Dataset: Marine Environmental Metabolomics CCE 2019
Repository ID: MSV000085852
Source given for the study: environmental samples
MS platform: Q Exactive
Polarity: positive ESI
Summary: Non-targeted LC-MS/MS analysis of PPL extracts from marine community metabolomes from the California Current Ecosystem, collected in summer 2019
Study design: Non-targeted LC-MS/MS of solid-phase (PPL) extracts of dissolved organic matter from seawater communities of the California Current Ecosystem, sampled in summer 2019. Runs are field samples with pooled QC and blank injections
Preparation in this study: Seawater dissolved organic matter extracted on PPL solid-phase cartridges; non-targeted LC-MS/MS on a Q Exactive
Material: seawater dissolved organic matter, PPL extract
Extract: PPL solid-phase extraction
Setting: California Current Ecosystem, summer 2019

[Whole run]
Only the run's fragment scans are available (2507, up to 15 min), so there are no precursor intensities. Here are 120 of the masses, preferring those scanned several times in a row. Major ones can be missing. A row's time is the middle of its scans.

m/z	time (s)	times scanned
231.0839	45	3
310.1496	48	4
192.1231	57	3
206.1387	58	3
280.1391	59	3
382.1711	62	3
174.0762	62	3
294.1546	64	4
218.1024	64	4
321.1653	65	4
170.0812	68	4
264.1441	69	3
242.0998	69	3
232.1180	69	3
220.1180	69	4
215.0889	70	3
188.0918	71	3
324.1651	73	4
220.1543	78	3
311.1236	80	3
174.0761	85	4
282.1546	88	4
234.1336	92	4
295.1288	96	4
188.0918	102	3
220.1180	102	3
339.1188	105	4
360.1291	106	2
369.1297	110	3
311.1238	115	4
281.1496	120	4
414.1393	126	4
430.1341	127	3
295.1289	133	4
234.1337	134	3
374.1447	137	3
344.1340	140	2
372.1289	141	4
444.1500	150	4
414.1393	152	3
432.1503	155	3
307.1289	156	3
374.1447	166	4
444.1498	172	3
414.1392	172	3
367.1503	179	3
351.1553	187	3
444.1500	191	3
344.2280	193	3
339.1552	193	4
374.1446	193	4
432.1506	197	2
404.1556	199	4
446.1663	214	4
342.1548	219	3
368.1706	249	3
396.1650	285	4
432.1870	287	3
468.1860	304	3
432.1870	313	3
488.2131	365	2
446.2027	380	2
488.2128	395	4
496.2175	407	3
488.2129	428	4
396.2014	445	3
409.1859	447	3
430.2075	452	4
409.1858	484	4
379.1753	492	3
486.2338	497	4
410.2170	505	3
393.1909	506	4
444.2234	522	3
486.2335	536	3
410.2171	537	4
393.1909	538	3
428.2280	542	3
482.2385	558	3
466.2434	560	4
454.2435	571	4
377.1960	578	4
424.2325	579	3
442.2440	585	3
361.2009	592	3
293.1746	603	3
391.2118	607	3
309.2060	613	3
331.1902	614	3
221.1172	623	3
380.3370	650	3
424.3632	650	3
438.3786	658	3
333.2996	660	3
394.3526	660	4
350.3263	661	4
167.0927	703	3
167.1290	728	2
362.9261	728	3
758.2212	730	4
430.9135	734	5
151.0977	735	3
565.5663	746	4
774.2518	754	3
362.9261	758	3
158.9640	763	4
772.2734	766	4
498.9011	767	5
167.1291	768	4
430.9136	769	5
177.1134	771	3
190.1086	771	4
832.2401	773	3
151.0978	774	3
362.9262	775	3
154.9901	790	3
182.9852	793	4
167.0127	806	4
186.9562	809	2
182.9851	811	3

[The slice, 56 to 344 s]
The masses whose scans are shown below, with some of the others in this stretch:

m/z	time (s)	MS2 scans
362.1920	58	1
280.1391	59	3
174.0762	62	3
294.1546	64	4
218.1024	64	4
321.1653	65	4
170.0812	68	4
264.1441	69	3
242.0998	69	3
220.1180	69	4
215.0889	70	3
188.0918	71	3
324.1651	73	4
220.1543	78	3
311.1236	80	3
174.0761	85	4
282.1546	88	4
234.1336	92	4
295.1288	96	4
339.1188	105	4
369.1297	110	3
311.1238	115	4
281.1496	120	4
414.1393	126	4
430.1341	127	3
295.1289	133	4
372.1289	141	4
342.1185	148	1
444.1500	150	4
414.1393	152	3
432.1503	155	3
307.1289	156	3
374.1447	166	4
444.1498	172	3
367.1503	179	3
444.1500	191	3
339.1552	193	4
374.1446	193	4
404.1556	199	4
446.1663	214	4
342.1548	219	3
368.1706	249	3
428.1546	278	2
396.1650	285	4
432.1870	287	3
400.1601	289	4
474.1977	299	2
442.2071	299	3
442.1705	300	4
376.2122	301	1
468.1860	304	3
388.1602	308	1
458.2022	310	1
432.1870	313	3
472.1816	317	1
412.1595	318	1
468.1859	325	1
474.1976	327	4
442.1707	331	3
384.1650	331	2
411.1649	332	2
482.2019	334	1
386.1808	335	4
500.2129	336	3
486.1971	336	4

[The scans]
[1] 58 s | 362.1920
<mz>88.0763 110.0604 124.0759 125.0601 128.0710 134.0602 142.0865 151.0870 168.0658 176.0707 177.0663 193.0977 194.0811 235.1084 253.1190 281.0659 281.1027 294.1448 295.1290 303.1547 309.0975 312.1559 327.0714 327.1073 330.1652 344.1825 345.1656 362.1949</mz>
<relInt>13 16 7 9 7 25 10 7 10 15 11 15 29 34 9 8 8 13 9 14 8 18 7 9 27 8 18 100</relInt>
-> Ion formula C15H28N3O7+; adduct and structure open.
Fragment ions: m/z 362.1949 C15H28N3O7+ (precursor); m/z 345.1656 C15H25N2O7+ loss of NH3; m/z 344.1825 C15H26N3O6+ loss of H2O; m/z 312.1559 C14H22N3O5+; m/z 295.1290 C14H19N2O5+; m/z 294.1448 C14H20N3O4+; m/z 253.1190 C12H17N2O4+; m/z 235.1084 C12H15N2O3+; m/z 194.0811 C10H12NO3+; m/z 193.0977 C10H13N2O2+; m/z 177.0663 C9H9N2O2+; m/z 176.0707 C10H10NO2+; m/z 168.0658 C8H10NO3+ loss of C7H18N2O4; m/z 151.0870 C8H11N2O+; m/z 142.0865 C7H12NO2+; m/z 134.0602 C8H8NO+; m/z 128.0710 C6H10NO2+; m/z 125.0601 C7H9O2+; m/z 124.0759 C7H10NO+; m/z 110.0604 C6H8NO+; m/z 88.0763 C4H10NO+

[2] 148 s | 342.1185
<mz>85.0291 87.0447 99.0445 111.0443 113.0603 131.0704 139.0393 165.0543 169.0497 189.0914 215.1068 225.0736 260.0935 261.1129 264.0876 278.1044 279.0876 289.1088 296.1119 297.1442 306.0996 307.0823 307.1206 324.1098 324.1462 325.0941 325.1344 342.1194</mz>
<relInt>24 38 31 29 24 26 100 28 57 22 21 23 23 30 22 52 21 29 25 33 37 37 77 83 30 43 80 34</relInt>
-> Ion formula C15H20NO8+; adduct and structure open.
Fragment ions: m/z 342.1194 C15H20NO8+ (precursor); m/z 324.1098 C15H18NO7+ loss of H2O; m/z 307.0823 C15H15O7+ loss of H2O + NH3; m/z 279.0876 C14H15O6+ loss of CH5NO2; m/z 264.0876 C13H14NO5+ loss of C2H6O3; m/z 260.0935 C14H14NO4+; m/z 215.1068 C14H15O2+ loss of CH5NO6; m/z 189.0914 C12H13O2+ loss of C3H7NO6; m/z 169.0497 C8H9O4+ loss of C7H11NO4; m/z 165.0543 C9H9O3+ loss of C6H11NO5; m/z 139.0393 C7H7O3+; m/z 131.0704 C6H11O3+; m/z 113.0603 C6H9O2+; m/z 111.0443 C6H7O2+; m/z 99.0445 C5H7O2+; m/z 87.0447 C4H7O2+; m/z 85.0291 C4H5O2+

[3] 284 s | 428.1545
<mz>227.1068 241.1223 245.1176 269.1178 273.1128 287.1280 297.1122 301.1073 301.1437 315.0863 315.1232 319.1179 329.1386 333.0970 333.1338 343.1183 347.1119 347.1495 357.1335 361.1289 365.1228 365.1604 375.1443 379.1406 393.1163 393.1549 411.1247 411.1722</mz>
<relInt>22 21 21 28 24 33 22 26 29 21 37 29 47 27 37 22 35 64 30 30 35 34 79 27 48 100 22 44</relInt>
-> Ion C19H26NO10+, likely [M+NH4]+ of C19H22O10; structure open.
Fragment ions: m/z 365.1228 C18H21O8+ loss of CH5NO2; m/z 333.1338 C18H21O6+ loss of CH5NO4; m/z 333.0970 C17H17O7+; m/z 319.1179 C17H19O6+ loss of C2H7NO4; m/z 315.1232 C18H19O5+; m/z 315.0863 C17H15O6+; m/z 301.1437 C18H21O4+ loss of CH5NO6; m/z 301.1073 C17H17O5+; m/z 297.1122 C18H17O4+; m/z 287.1280 C17H19O4+ loss of C2H7NO6; m/z 273.1128 C16H17O4+ loss of C3H9NO6; m/z 269.1178 C17H17O3+; m/z 245.1176 C15H17O3+ loss of C4H9NO7; m/z 241.1223 C16H17O2+ loss of C3H9NO8; m/z 227.1068 C15H15O2+

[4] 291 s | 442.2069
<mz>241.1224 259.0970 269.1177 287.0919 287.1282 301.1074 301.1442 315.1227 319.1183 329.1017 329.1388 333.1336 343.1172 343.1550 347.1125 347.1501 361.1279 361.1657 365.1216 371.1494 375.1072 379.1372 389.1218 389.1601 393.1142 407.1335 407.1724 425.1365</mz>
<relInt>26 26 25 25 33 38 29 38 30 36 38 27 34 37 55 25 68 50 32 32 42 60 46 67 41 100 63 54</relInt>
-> Ion C21H32NO9+, likely [M+NH4]+ of C21H28O9; structure open.

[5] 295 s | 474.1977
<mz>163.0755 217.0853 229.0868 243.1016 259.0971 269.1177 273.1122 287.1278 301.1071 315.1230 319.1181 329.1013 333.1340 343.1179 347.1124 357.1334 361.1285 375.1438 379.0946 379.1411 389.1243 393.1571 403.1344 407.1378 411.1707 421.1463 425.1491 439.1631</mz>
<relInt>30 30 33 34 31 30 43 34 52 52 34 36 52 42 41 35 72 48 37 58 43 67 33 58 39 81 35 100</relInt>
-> Ion formula C21H32NO11+; adduct and structure open.
Fragment ions: m/z 393.1571 C20H25O8+; m/z 389.1243 C20H21O8+; m/z 379.1411 C19H23O8+; m/z 375.1438 C20H23O7+; m/z 361.1285 C19H21O7+; m/z 357.1334 C20H21O6+; m/z 347.1124 C18H19O7+; m/z 343.1179 C19H19O6+; m/z 333.1340 C18H21O6+; m/z 315.1230 C18H19O5+; m/z 259.0971 C15H15O4+; m/z 243.1016 C15H15O3+; m/z 229.0868 C14H13O3+; m/z 163.0755 C10H11O2+

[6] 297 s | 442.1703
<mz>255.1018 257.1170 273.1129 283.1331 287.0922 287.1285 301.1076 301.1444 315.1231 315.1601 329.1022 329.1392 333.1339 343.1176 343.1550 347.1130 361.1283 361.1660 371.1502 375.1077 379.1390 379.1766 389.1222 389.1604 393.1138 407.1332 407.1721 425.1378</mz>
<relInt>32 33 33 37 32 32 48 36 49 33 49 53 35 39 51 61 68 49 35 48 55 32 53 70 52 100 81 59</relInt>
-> Ion C20H28NO10+, likely [M+NH4]+ of C20H24O10; structure open.
Fragment ions: m/z 379.1390 C19H23O8+ loss of CH5NO2; m/z 375.1077 C19H19O8+; m/z 361.1283 C19H21O7+; m/z 347.1130 C18H19O7+; m/z 343.1176 C19H19O6+; m/z 333.1339 C18H21O6+ loss of C2H7NO4; m/z 329.1392 C19H21O5+; m/z 329.1022 C18H17O6+; m/z 315.1601 C19H23O4+ loss of CH5NO6; m/z 315.1231 C18H19O5+; m/z 301.1444 C18H21O4+ loss of C2H7NO6; m/z 301.1076 C17H17O5+; m/z 287.1285 C17H19O4+ loss of C3H9NO6; m/z 283.1331 C18H19O3+; m/z 273.1129 C16H17O4+ loss of C4H11NO6

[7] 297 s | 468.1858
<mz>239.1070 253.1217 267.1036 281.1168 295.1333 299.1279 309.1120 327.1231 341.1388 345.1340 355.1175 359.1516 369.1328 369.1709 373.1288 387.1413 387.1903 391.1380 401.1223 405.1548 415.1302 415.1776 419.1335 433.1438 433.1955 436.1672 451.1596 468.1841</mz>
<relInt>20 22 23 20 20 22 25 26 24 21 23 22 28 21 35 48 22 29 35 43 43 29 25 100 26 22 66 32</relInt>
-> Ion formula C22H30NO10+; adduct and structure open. A better scan would help confirm this.

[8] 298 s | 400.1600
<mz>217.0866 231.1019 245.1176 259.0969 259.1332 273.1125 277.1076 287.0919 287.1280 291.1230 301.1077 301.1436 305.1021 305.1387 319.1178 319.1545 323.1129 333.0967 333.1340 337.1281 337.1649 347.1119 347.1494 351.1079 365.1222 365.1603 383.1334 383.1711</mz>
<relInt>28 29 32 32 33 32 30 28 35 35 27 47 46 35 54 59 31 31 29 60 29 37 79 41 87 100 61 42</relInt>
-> Ion C18H26NO9+, likely [M+NH4]+ of C18H22O9; structure open.
Fragment ions: m/z 383.1334 C18H23O9+ loss of NH3; m/z 351.1079 C17H19O8+; m/z 337.1281 C17H21O7+ loss of CH5NO2; m/z 333.0967 C17H17O7+; m/z 323.1129 C16H19O7+ loss of C2H7NO2; m/z 319.1178 C17H19O6+; m/z 305.1387 C17H21O5+ loss of CH5NO4; m/z 305.1021 C16H17O6+; m/z 301.1077 C17H17O5+; m/z 291.1230 C16H19O5+ loss of C2H7NO4; m/z 287.1280 C17H19O4+; m/z 287.0919 C16H15O5+; m/z 277.1076 C15H17O5+ loss of C3H9NO4; m/z 273.1125 C16H17O4+; m/z 259.1332 C16H19O3+ loss of C2H7NO6; m/z 259.0969 C15H15O4+; m/z 245.1176 C15H17O3+ loss of C3H9NO6; m/z 231.1019 C14H15O3+ loss of C4H11NO6; m/z 217.0866 C13H13O3+ loss of C5H13NO6

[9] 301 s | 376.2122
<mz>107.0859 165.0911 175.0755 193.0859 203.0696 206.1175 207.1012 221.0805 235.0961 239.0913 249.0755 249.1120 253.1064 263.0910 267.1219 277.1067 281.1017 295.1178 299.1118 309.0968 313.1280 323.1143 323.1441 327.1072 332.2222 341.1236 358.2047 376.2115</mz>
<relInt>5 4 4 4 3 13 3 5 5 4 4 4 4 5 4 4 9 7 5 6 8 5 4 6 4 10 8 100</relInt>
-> Fragments with one fitting formula: 107.0859 C8H11+. No confident formula. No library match.

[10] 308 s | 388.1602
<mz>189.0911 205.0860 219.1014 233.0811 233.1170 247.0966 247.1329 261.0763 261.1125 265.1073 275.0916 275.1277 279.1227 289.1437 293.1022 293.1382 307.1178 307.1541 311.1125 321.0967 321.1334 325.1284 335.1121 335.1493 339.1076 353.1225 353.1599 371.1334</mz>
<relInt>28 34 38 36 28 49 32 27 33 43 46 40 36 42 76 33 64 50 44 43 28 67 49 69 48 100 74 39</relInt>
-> Ion C17H26NO9+, likely [M+NH4]+ of C17H22O9; structure open. Likely class: Prenol lipids.
Fragment ions: m/z 371.1334 C17H23O9+ loss of NH3; m/z 339.1076 C16H19O8+; m/z 325.1284 C16H21O7+ loss of CH5NO2; m/z 321.0967 C16H17O7+; m/z 311.1125 C15H19O7+ loss of C2H7NO2; m/z 307.1178 C16H19O6+; m/z 293.1382 C16H21O5+ loss of CH5NO4; m/z 293.1022 C15H17O6+; m/z 279.1227 C15H19O5+ loss of C2H7NO4; m/z 275.1277 C16H19O4+; m/z 275.0916 C15H15O5+; m/z 265.1073 C14H17O5+ loss of C3H9NO4; m/z 261.1125 C15H17O4+; m/z 261.0763 C14H13O5+; m/z 247.1329 C15H19O3+ loss of C2H7NO6; m/z 247.0966 C14H15O4+; m/z 233.1170 C14H17O3+ loss of C3H9NO6; m/z 219.1014 C13H15O3+ loss of C4H11NO6; m/z 205.0860 C12H13O3+ loss of C5H13NO6; m/z 189.0911 C12H13O2+ loss of C5H13NO7

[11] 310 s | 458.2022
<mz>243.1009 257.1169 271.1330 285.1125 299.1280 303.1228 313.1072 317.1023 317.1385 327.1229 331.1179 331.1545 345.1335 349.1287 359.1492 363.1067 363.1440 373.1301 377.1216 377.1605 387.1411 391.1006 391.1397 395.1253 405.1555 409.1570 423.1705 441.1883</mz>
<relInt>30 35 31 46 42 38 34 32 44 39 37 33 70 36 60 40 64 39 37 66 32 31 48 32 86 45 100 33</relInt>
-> Ion formula C21H32NO10+; adduct and structure open.
Fragment ions: m/z 405.1555 C21H25O8+ loss of 2 H2O + NH3; m/z 391.1397 C20H23O8+; m/z 377.1605 C20H25O7+; m/z 373.1301 C20H21O7+; m/z 363.1440 C19H23O7+; m/z 359.1492 C20H23O6+; m/z 349.1287 C18H21O7+; m/z 345.1335 C19H21O6+; m/z 331.1545 C19H23O5+; m/z 331.1179 C18H19O6+; m/z 327.1229 C19H19O5+; m/z 317.1385 C18H21O5+; m/z 313.1072 C18H17O5+; m/z 299.1280 C18H19O4+

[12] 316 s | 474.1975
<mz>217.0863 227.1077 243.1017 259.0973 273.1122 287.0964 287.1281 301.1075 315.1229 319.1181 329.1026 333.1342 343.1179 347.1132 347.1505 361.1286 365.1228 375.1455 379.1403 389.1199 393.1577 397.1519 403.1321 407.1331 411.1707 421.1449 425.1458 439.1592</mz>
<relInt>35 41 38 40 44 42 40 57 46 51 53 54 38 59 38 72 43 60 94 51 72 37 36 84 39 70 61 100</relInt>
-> Ion C21H32NO11+, likely [M+NH4]+ of C21H28O11; structure open.
Fragment ions: m/z 425.1458 C20H25O10+; m/z 397.1519 C19H25O9+ loss of C2H7NO2; m/z 379.1403 C19H23O8+; m/z 375.1455 C20H23O7+; m/z 365.1228 C18H21O8+; m/z 361.1286 C19H21O7+; m/z 347.1505 C19H23O6+; m/z 347.1132 C18H19O7+; m/z 343.1179 C19H19O6+; m/z 333.1342 C18H21O6+; m/z 329.1026 C18H17O6+; m/z 315.1229 C18H19O5+; m/z 259.0973 C15H15O4+; m/z 243.1017 C15H15O3+; m/z 227.1077 C15H15O2+; m/z 217.0863 C13H13O3+

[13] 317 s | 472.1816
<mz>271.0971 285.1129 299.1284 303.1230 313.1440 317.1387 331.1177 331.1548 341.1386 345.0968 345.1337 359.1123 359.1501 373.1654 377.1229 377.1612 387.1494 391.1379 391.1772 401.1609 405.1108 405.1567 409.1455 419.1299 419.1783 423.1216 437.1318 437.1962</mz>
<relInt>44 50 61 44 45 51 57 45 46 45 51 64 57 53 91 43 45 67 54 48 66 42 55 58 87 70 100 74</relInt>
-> Ion formula C21H30NO11+; adduct and structure open.
Fragment ions: m/z 419.1783 C18H29NO10+•; m/z 377.1612 C20H25O7+ loss of CH5NO4; m/z 377.1229 C19H21O8+; m/z 359.1501 C20H23O6+; m/z 359.1123 C19H19O7+; m/z 345.1337 C19H21O6+; m/z 345.0968 C18H17O7+; m/z 341.1386 C20H21O5+; m/z 331.1548 C19H23O5+ loss of C2H7NO6; m/z 331.1177 C18H19O6+; m/z 317.1387 C18H21O5+ loss of C3H9NO6; m/z 313.1440 C19H21O4+; m/z 303.1230 C17H19O5+ loss of C4H11NO6; m/z 299.1284 C18H19O4+

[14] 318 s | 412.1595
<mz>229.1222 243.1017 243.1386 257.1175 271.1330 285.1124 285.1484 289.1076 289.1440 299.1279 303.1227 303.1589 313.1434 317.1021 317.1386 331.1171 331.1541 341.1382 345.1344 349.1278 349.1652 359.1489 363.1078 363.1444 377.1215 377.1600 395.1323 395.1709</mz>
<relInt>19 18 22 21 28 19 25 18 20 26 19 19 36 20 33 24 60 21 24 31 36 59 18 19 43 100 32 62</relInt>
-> Ion C19H26NO9+, likely [M+NH4]+ of C19H22O9; structure open.

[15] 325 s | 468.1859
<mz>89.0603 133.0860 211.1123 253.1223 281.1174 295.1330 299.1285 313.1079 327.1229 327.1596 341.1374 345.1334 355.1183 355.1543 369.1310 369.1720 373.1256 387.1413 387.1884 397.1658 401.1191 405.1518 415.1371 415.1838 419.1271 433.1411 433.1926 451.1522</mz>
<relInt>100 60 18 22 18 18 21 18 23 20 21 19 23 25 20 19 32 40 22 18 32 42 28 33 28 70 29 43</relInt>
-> Ion formula probably C22H30NO10+.
Fragment ions: m/z 415.1838 C19H29NO9+•; m/z 355.1543 C21H23O5+; m/z 355.1183 C20H19O6+; m/z 345.1334 C19H21O6+ loss of C3H9NO4; m/z 327.1596 C20H23O4+ loss of C2H7NO6; m/z 327.1229 C19H19O5+; m/z 299.1285 C18H19O4+ loss of C4H11NO6; m/z 295.1330 C19H19O3+; m/z 253.1223 C17H17O2+; m/z 211.1123 C15H15O+; m/z 133.0860 C6H13O3+; m/z 89.0603 C4H9O2+

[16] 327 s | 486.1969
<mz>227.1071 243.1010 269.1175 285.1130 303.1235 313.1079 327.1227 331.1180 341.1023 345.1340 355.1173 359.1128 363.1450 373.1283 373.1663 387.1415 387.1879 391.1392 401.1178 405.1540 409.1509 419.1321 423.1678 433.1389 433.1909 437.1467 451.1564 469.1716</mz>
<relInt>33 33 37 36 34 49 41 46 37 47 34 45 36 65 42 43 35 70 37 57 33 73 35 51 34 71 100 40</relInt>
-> Ion C22H32NO11+, likely [M+NH4]+ of C22H28O11; structure open.
Fragment ions: m/z 469.1716 C22H29O11+ loss of NH3; m/z 437.1467 C21H25O10+; m/z 423.1678 C21H27O9+ loss of CH5NO2; m/z 409.1509 C20H25O9+ loss of C2H7NO2; m/z 391.1392 C20H23O8+; m/z 373.1663 C21H25O6+; m/z 373.1283 C20H21O7+; m/z 363.1450 C19H23O7+ loss of C3H9NO4; m/z 359.1128 C19H19O7+; m/z 355.1173 C20H19O6+; m/z 345.1340 C19H21O6+; m/z 341.1023 C19H17O6+; m/z 327.1227 C19H19O5+; m/z 303.1235 C17H19O5+ loss of C5H13NO6; m/z 227.1071 C15H15O2+

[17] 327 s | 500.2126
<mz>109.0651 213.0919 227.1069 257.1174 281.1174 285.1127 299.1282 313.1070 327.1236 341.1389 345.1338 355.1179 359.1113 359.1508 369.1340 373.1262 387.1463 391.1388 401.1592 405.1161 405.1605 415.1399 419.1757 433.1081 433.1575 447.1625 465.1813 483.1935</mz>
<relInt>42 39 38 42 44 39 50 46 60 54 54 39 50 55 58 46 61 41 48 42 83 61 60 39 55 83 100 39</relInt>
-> Ion formula probably C23H34NO11+.

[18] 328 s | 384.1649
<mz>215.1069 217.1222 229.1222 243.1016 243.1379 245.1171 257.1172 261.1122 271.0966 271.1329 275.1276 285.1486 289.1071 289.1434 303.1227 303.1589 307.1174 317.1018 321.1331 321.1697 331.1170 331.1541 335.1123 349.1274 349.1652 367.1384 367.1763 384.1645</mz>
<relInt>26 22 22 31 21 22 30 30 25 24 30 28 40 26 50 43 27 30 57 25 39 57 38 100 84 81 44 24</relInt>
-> Ion C18H26NO8+, likely [M+NH4]+ of C18H22O8; structure open.
Fragment ions: m/z 384.1645 C18H26NO8+ (precursor); m/z 367.1384 C18H23O8+ loss of NH3; m/z 335.1123 C17H19O7+; m/z 321.1331 C17H21O6+ loss of CH5NO2; m/z 317.1018 C17H17O6+; m/z 307.1174 C16H19O6+ loss of C2H7NO2; m/z 303.1227 C17H19O5+; m/z 289.1434 C17H21O4+ loss of CH5NO4; m/z 289.1071 C16H17O5+; m/z 275.1276 C16H19O4+ loss of C2H7NO4; m/z 271.1329 C17H19O3+; m/z 271.0966 C16H15O4+; m/z 261.1122 C15H17O4+ loss of C3H9NO4; m/z 257.1172 C16H17O3+; m/z 245.1171 C15H17O3+ loss of C3H9NO5; m/z 243.1379 C16H19O2+ loss of C2H7NO6; m/z 243.1016 C15H15O3+; m/z 229.1222 C15H17O2+ loss of C3H9NO6; m/z 217.1222 C14H17O2+ loss of C4H9NO6; m/z 215.1069 C14H15O2+ loss of C4H11NO6

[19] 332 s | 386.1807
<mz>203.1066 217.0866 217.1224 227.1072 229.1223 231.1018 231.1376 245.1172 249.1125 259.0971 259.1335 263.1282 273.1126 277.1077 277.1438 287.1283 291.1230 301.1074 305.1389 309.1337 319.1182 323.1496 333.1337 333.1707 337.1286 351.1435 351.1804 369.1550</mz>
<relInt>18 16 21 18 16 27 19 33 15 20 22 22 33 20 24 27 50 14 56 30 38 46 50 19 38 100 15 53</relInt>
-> Ion C18H28NO8+, likely [M+NH4]+ of C18H24O8; structure open.
Fragment ions: m/z 369.1550 C18H25O8+ loss of NH3; m/z 337.1286 C17H21O7+; m/z 333.1337 C18H21O6+ loss of 2 H2O + NH3; m/z 323.1496 C17H23O6+ loss of CH5NO2; m/z 319.1182 C17H19O6+; m/z 309.1337 C16H21O6+ loss of C2H7NO2; m/z 305.1389 C17H21O5+; m/z 301.1074 C17H17O5+; m/z 291.1230 C16H19O5+; m/z 287.1283 C17H19O4+; m/z 277.1438 C16H21O4+ loss of C2H7NO4; m/z 277.1077 C15H17O5+; m/z 273.1126 C16H17O4+; m/z 263.1282 C15H19O4+ loss of C3H9NO4; m/z 259.1335 C16H19O3+; m/z 259.0971 C15H15O4+; m/z 249.1125 C14H17O4+ loss of C4H11NO4; m/z 245.1172 C15H17O3+; m/z 229.1223 C15H17O2+; m/z 227.1072 C15H15O2+; m/z 217.1224 C14H17O2+ loss of C4H11NO6; m/z 203.1066 C13H15O2+ loss of C5H13NO6

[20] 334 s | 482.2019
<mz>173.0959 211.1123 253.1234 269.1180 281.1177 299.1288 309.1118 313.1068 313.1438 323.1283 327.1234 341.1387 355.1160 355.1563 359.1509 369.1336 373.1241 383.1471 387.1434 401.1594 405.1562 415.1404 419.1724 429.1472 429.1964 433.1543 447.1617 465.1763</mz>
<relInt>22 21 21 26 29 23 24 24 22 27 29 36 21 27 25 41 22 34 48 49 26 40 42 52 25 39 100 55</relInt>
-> Ion C23H32NO10+, likely [M+NH4]+ of C23H28O10; structure open.
Fragment ions: m/z 465.1763 C23H29O10+ loss of NH3; m/z 419.1724 C22H27O8+ loss of CH5NO2; m/z 415.1404 C22H23O8+; m/z 405.1562 C21H25O8+ loss of C2H7NO2; m/z 401.1594 C22H25O7+; m/z 369.1336 C21H21O6+; m/z 359.1509 C20H23O6+ loss of C3H9NO4; m/z 355.1563 C21H23O5+; m/z 341.1387 C20H21O5+; m/z 323.1283 C20H19O4+; m/z 313.1438 C19H21O4+ loss of C4H11NO6; m/z 299.1288 C18H19O4+ loss of C5H13NO6; m/z 269.1180 C17H17O3+; m/z 253.1234 C17H17O2+; m/z 211.1123 C15H15O+; m/z 173.0959 C12H13O+

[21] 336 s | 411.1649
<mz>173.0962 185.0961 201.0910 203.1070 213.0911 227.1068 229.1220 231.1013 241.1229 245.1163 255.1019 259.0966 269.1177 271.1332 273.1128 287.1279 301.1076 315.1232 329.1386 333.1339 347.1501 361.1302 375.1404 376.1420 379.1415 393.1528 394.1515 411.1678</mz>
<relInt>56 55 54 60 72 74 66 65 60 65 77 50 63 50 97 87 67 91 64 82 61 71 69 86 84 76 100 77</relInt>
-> Ion C20H27O9+, likely [M+H]+ of C20H26O9; structure open.
Fragment ions: m/z 411.1678 C20H27O9+ (precursor); m/z 361.1302 C19H21O7+; m/z 347.1501 C19H23O6+ loss of CH2O2 + H2O; m/z 333.1339 C18H21O6+ loss of C2H6O3; m/z 329.1386 C19H21O5+; m/z 315.1232 C18H19O5+; m/z 301.1076 C17H17O5+; m/z 287.1279 C17H19O4+ loss of C3H8O5; m/z 273.1128 C16H17O4+ loss of C4H10O5; m/z 271.1332 C17H19O3+ loss of C3H8O6; m/z 269.1177 C17H17O3+; m/z 259.0966 C15H15O4+ loss of C5H12O5; m/z 241.1229 C16H17O2+ loss of C4H10O7; m/z 231.1013 C14H15O3+ loss of C6H12O6; m/z 229.1220 C15H17O2+ loss of C5H10O7; m/z 227.1068 C15H15O2+ loss of C5H12O7; m/z 213.0911 C14H13O2+ loss of C6H14O7; m/z 203.1070 C13H15O2+; m/z 201.0910 C13H13O2+; m/z 185.0961 C13H13O+; m/z 173.0962 C12H13O+

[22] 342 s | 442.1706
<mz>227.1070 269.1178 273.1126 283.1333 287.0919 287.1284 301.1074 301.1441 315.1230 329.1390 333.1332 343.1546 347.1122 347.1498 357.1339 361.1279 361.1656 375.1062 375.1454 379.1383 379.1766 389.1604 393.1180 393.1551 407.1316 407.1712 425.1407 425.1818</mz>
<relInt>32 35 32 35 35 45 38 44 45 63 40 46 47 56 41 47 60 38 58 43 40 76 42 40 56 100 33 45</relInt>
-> Ion C20H28NO10+, likely [M+NH4]+ of C20H24O10; structure open.
Fragment ions: m/z 393.1180 C19H21O9+; m/z 361.1279 C19H21O7+; m/z 347.1498 C19H23O6+ loss of CH5NO4; m/z 333.1332 C18H21O6+ loss of C2H7NO4; m/z 329.1390 C19H21O5+; m/z 315.1230 C18H19O5+; m/z 301.1441 C18H21O4+ loss of C2H7NO6; m/z 301.1074 C17H17O5+; m/z 287.1284 C17H19O4+ loss of C3H9NO6; m/z 283.1333 C18H19O3+; m/z 273.1126 C16H17O4+ loss of C4H11NO6; m/z 269.1178 C17H17O3+; m/z 227.1070 C15H15O2+

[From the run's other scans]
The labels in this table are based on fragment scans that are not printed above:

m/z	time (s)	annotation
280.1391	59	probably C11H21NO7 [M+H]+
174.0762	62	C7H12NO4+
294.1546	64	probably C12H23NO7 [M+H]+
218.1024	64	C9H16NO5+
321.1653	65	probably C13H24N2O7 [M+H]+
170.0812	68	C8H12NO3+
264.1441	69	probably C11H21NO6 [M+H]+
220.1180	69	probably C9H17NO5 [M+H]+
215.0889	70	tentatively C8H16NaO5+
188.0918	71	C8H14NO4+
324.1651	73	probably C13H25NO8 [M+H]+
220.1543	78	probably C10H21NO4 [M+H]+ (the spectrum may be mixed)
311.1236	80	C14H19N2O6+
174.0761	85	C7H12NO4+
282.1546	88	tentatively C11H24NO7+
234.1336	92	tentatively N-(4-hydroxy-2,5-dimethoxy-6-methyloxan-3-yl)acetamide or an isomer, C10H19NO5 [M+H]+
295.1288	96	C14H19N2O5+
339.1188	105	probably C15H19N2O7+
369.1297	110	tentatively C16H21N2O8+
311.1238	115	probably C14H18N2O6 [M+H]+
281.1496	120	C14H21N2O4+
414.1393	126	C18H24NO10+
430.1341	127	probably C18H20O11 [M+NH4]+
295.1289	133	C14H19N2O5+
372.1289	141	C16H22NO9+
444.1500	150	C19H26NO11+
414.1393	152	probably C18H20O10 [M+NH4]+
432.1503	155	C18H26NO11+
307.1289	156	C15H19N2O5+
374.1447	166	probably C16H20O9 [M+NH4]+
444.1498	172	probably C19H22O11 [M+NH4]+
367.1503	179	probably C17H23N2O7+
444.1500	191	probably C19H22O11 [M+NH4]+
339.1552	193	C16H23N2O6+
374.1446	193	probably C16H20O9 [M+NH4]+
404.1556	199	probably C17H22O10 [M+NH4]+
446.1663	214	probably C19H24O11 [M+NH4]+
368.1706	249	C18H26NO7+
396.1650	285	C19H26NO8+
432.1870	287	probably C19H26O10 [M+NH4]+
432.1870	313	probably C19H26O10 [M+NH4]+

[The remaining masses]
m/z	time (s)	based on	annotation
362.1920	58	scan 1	C15H28N3O7+
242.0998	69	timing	probably [M+Na]+ of the molecule that gives 220.1180 (C9H17NO5)
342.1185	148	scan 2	C15H20NO8+
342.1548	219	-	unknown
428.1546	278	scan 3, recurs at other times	probably C19H22O10 [M+NH4]+ (perhaps background, or a peak's tail)
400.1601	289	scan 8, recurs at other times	probably C18H22O9 [M+NH4]+ (perhaps background, or a peak's tail)
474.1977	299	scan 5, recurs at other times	C21H32NO11+ (perhaps background, or a peak's tail)
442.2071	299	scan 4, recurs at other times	probably C21H28O9 [M+NH4]+ (perhaps background, or a peak's tail)
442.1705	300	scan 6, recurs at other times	probably C20H24O10 [M+NH4]+ (perhaps background, or a peak's tail)
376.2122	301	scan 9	unknown
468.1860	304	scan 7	probably C22H30NO10+
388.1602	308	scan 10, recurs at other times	probably C17H22O9 [M+NH4]+ (perhaps background, or a peak's tail)
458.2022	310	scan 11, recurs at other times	C21H32NO10+ (perhaps background, or a peak's tail)
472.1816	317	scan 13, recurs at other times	C21H30NO11+ (perhaps background, or a peak's tail)
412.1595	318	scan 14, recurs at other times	probably C19H22O9 [M+NH4]+ (perhaps background, or a peak's tail)
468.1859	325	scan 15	tentatively C22H30NO10+
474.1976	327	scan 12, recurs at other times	probably C21H28O11 [M+NH4]+ (perhaps background, or a peak's tail)
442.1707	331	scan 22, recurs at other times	probably C20H24O10 [M+NH4]+ (perhaps background, or a peak's tail)
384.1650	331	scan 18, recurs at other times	probably C18H22O8 [M+NH4]+ (perhaps background, or a peak's tail)
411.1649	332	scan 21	probably C20H26O9 [M+H]+
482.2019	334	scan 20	probably C23H28O10 [M+NH4]+
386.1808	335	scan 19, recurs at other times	probably C18H24O8 [M+NH4]+ (perhaps background, or a peak's tail)
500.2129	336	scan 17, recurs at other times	tentatively C23H34NO11+ (perhaps background, or a peak's tail)
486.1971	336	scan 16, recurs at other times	probably C22H28O11 [M+NH4]+ (perhaps background, or a peak's tail)

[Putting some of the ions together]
- At 69 s, 2 masses probably come from one molecule, C9H17NO5: 220.1180 [M+H]+ and 242.0998 [M+Na]+.